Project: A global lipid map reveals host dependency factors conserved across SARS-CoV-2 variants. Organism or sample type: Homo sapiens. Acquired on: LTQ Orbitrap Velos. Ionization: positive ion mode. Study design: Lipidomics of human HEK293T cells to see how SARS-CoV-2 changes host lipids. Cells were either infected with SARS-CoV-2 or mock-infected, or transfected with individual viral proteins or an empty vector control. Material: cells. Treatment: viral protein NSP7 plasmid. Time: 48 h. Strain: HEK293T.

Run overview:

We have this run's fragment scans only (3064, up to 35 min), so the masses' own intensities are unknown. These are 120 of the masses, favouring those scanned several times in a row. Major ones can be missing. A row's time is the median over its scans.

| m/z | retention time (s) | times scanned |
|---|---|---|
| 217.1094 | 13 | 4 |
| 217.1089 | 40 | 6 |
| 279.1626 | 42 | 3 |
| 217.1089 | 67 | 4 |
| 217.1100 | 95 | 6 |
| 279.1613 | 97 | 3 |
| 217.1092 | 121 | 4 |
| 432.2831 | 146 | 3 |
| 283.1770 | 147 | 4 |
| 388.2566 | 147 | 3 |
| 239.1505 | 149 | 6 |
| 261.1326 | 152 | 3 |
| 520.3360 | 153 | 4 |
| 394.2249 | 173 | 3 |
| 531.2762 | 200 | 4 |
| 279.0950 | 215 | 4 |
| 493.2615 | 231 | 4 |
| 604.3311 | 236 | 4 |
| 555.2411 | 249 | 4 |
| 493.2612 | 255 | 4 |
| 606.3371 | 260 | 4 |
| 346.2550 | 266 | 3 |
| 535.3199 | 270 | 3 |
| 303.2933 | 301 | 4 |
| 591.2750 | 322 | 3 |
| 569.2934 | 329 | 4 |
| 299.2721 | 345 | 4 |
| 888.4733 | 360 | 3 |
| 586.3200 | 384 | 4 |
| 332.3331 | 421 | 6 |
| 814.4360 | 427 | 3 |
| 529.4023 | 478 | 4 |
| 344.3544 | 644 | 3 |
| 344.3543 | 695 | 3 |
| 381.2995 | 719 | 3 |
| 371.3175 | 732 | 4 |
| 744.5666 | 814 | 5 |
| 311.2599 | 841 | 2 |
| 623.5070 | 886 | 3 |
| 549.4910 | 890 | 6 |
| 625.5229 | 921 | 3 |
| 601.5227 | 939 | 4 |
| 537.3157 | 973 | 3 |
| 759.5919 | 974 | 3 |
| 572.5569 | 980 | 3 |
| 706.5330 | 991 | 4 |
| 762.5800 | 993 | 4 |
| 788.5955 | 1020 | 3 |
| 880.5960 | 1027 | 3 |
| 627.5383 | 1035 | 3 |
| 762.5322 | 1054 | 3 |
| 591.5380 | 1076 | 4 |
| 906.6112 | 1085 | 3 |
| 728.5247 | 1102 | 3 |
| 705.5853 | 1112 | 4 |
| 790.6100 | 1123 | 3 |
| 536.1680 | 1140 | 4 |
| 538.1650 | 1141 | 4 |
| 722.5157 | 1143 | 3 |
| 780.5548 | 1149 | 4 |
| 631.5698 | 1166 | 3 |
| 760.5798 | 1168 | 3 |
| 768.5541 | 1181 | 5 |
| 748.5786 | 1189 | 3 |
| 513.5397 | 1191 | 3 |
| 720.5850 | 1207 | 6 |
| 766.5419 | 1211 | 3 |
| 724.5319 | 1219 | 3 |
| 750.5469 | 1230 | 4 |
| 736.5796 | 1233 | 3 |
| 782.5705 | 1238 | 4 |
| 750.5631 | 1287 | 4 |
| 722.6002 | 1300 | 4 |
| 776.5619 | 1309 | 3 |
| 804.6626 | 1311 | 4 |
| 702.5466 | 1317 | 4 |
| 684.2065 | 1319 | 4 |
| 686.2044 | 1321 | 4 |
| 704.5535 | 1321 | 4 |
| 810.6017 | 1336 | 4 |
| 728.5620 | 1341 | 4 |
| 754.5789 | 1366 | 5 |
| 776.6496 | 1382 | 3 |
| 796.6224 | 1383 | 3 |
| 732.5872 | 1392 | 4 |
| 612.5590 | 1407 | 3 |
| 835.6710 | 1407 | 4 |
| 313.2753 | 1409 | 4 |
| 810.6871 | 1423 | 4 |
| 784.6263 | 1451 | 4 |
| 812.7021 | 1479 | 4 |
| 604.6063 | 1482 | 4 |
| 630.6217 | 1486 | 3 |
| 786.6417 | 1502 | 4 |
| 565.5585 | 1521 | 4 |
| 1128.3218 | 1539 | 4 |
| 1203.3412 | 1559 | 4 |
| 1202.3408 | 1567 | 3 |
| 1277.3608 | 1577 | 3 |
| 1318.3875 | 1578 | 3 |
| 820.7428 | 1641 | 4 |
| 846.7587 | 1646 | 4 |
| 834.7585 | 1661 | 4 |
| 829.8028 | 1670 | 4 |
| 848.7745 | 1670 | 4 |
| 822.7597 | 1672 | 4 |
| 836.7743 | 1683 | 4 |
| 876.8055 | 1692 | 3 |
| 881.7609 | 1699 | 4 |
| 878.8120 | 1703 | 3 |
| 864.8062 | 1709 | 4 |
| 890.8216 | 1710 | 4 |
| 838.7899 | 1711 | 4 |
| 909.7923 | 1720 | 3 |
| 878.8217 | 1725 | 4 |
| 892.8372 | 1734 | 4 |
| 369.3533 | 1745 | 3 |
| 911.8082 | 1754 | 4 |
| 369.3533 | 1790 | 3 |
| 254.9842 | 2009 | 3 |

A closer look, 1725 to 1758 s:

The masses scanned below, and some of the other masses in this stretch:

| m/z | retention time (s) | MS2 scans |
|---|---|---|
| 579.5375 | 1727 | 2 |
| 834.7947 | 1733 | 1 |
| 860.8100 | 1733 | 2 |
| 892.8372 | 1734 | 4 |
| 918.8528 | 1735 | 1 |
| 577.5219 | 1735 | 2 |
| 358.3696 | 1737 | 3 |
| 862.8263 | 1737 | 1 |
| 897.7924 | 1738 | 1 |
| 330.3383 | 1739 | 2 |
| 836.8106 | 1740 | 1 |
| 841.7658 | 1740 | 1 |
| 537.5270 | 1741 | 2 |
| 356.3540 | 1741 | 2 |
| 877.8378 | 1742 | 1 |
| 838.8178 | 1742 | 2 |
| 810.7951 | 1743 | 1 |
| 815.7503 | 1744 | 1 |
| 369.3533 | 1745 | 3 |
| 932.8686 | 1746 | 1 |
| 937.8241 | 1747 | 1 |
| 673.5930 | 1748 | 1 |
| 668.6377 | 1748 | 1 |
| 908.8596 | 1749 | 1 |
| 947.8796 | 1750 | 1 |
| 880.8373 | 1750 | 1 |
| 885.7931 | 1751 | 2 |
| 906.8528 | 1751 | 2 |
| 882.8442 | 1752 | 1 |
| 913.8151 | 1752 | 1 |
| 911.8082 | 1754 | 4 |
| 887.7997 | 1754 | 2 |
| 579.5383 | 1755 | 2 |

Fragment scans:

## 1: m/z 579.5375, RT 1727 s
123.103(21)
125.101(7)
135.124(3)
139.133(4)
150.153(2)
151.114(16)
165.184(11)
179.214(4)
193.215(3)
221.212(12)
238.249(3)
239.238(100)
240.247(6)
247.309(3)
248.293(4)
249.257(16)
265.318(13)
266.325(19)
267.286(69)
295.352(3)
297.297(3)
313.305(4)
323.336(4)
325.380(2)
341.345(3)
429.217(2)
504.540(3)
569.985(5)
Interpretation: Tentative composition C37H71O4+. Much of the strong signal is not assigned to this ion.

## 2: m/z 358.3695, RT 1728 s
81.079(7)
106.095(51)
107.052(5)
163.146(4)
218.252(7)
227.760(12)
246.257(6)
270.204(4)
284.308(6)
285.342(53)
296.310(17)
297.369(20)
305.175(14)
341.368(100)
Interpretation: The ion is C22H48NO2+.

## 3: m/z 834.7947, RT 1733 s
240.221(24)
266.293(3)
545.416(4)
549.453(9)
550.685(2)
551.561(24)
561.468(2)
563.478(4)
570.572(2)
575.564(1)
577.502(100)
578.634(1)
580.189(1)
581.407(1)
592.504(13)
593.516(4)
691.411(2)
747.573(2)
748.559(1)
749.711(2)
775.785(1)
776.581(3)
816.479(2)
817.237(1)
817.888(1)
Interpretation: Tentative composition C53H104NO5+.

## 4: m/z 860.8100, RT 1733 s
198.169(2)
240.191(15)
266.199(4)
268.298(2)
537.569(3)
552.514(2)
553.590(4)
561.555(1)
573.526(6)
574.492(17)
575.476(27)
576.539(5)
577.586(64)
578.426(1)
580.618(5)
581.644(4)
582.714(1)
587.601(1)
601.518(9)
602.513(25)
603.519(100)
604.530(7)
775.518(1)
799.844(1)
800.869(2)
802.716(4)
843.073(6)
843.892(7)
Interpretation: Tentative composition C55H106NO5+. This scan alone may not settle the call.

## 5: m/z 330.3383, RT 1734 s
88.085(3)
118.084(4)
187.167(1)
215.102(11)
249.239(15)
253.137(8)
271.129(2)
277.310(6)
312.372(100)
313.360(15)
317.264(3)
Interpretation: Tentative composition C20H44NO2+. Much of the strong signal is not assigned to this ion.

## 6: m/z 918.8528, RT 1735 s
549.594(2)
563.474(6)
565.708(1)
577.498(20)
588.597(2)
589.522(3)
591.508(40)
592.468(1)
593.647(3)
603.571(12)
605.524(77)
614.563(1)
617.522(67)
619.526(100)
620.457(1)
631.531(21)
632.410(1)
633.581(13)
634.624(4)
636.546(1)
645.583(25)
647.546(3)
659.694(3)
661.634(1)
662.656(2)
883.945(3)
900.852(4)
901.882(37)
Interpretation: The ion is C58H112NO6+.

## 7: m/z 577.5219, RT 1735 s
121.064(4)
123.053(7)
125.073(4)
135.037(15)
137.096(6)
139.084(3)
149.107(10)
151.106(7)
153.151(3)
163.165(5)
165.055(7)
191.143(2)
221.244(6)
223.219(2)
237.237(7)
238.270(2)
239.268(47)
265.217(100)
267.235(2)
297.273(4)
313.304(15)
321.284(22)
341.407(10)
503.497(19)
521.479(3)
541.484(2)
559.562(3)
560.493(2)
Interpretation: Tentative composition C37H69O4+. This scan alone may not settle the call. Much of the strong signal is not assigned to this ion.

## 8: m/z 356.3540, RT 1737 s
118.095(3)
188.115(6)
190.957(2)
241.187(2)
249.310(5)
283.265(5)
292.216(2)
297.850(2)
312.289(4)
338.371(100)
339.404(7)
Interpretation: The ion is C22H46NO2+. Much of the strong signal is not assigned to this ion.

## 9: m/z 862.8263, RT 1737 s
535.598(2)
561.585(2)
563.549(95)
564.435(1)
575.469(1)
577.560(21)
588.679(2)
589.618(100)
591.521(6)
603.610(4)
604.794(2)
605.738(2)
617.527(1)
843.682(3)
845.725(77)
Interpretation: Tentative composition C55H108NO5+.

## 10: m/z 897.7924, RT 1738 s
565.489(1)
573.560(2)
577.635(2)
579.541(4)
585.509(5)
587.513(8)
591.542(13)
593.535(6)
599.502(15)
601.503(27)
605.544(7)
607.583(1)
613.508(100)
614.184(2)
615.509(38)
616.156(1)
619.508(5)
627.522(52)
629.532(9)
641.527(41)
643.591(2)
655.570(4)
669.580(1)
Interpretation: The ion is C56H106NaO6+. This ion alone may not settle the call. Much of the strong signal is not assigned to this ion.

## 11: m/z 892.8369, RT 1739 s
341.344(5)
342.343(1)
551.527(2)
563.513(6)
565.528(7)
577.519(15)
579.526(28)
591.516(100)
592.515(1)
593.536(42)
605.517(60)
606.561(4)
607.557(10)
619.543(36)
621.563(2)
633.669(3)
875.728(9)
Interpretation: Tentative composition C56H110NO6+.

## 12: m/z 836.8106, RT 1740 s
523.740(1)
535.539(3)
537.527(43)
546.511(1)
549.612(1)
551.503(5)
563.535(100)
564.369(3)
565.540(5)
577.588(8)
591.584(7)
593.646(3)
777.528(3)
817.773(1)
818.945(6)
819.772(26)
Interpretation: The ion is C53H106NO5+.

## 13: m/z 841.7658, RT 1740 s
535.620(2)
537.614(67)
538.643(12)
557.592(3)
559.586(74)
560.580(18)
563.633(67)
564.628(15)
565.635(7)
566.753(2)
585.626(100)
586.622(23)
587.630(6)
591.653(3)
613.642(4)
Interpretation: The ion is C53H102NaO5+. This ion alone may not settle the call.

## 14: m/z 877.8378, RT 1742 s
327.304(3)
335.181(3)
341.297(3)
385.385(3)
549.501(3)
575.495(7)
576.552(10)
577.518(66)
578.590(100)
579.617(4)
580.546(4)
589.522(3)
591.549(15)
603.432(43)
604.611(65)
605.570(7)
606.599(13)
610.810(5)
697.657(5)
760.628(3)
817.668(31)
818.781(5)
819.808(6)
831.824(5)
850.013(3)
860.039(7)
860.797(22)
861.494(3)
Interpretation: Tentative composition C55H109N2O5+. This scan alone may not settle the call.

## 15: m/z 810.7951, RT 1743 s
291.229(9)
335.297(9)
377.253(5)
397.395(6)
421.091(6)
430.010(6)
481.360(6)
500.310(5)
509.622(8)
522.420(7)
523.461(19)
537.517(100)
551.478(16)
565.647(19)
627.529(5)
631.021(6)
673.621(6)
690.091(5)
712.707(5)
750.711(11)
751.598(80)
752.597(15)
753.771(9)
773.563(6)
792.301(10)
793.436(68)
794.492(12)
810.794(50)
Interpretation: Tentative composition C51H104NO5+.

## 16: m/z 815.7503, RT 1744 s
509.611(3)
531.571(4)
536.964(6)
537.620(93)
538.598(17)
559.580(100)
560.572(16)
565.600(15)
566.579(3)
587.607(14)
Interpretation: Tentative composition C51H100NaO5+. This ion alone may not settle the call.

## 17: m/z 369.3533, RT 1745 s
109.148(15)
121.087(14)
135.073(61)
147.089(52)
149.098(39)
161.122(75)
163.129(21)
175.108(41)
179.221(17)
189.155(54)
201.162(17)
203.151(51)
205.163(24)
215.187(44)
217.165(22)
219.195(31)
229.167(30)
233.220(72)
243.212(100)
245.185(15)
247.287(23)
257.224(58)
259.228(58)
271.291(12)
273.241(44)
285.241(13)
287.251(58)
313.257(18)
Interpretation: Tentative composition C27H45+. Much of the strong signal is not assigned to this ion.

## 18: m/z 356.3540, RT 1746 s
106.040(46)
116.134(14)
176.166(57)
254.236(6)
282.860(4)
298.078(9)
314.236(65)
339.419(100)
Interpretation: The ion is C22H46NO2+. Much of the strong signal is not assigned to this ion.

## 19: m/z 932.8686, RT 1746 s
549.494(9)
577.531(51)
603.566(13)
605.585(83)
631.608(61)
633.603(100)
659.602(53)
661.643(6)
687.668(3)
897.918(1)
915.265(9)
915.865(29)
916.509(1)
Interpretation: Tentative composition C59H114NO6+.

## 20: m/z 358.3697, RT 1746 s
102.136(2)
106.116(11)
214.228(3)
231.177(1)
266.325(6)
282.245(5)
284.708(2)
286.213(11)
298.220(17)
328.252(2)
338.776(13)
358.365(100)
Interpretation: Tentative composition C22H48NO2+.

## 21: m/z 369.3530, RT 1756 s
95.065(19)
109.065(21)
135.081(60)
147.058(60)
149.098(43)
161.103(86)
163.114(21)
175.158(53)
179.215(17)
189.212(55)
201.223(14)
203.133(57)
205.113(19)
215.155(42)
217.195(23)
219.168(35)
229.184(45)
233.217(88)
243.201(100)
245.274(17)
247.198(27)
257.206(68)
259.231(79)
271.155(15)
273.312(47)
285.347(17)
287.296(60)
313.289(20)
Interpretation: The ion is C27H45+. This scan alone may not settle the call. Much of the strong signal is not assigned to this ion.

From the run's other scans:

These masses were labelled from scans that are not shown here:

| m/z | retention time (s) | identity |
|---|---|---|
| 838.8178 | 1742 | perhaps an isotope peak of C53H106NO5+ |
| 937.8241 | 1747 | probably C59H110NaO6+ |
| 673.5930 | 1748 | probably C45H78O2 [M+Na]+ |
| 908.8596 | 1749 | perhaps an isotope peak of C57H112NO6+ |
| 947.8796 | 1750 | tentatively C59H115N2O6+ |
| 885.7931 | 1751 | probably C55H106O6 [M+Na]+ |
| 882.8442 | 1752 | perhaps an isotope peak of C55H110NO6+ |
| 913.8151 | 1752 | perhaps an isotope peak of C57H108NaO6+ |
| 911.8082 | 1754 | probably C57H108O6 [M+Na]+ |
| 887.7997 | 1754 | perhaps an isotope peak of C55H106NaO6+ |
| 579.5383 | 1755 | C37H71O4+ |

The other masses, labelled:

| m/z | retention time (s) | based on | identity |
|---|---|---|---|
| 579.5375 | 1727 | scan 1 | tentatively C37H71O4+ (the spectrum may be mixed) |
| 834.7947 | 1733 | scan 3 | tentatively C53H104NO5+ |
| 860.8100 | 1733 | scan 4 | tentatively C55H106NO5+ |
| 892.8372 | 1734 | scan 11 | tentatively C56H110NO6+ |
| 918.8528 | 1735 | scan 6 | probably C58H112NO6+ |
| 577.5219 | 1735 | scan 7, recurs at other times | tentatively C37H69O4+ (the spectrum may be mixed) (perhaps background, or a peak's tail) |
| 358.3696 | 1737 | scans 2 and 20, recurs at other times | probably C22H48NO2+ (perhaps background, or a peak's tail) |
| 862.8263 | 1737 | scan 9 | tentatively C55H108NO5+ |
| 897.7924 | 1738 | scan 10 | probably C56H106NaO6+ (the spectrum may be mixed) |
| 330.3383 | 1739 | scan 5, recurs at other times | tentatively C20H44NO2+ (the spectrum may be mixed) (perhaps background, or a peak's tail) |
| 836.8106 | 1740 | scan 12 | probably C53H106NO5+ |
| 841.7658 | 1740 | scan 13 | probably C53H102NaO5+ |
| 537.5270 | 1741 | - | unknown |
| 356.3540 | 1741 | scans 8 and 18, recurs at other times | probably C22H46NO2+ (the spectrum may be mixed) (perhaps background, or a peak's tail) |
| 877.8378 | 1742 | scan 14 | tentatively C55H109N2O5+ |
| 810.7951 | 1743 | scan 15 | tentatively C51H104NO5+ |
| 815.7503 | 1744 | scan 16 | tentatively C51H100NaO5+ |
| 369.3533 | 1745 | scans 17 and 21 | tentatively C27H45+ (the spectrum may be mixed) |
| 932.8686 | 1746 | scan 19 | tentatively C59H114NO6+ |
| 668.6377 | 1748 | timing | probably [M+NH4]+ of the molecule that gives 673.5930 (C45H78O2) |
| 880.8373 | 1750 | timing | probably [M+NH4]+ of the molecule that gives 885.7931 (C55H106O6) |
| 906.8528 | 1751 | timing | probably [M+NH4]+ of the molecule that gives 911.8082 (C57H108O6) |

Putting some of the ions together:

- At 1748 s, 2 masses probably come from one molecule, C45H78O2: 673.5930 [M+Na]+ and 668.6377 [M+NH4]+.
- At 1751 s, 2 masses probably come from one molecule, C55H106O6: 885.7931 [M+Na]+ and 880.8373 [M+NH4]+.
- At 1754 s, 2 masses probably come from one molecule, C57H108O6: 911.8082 [M+Na]+ and 906.8528 [M+NH4]+.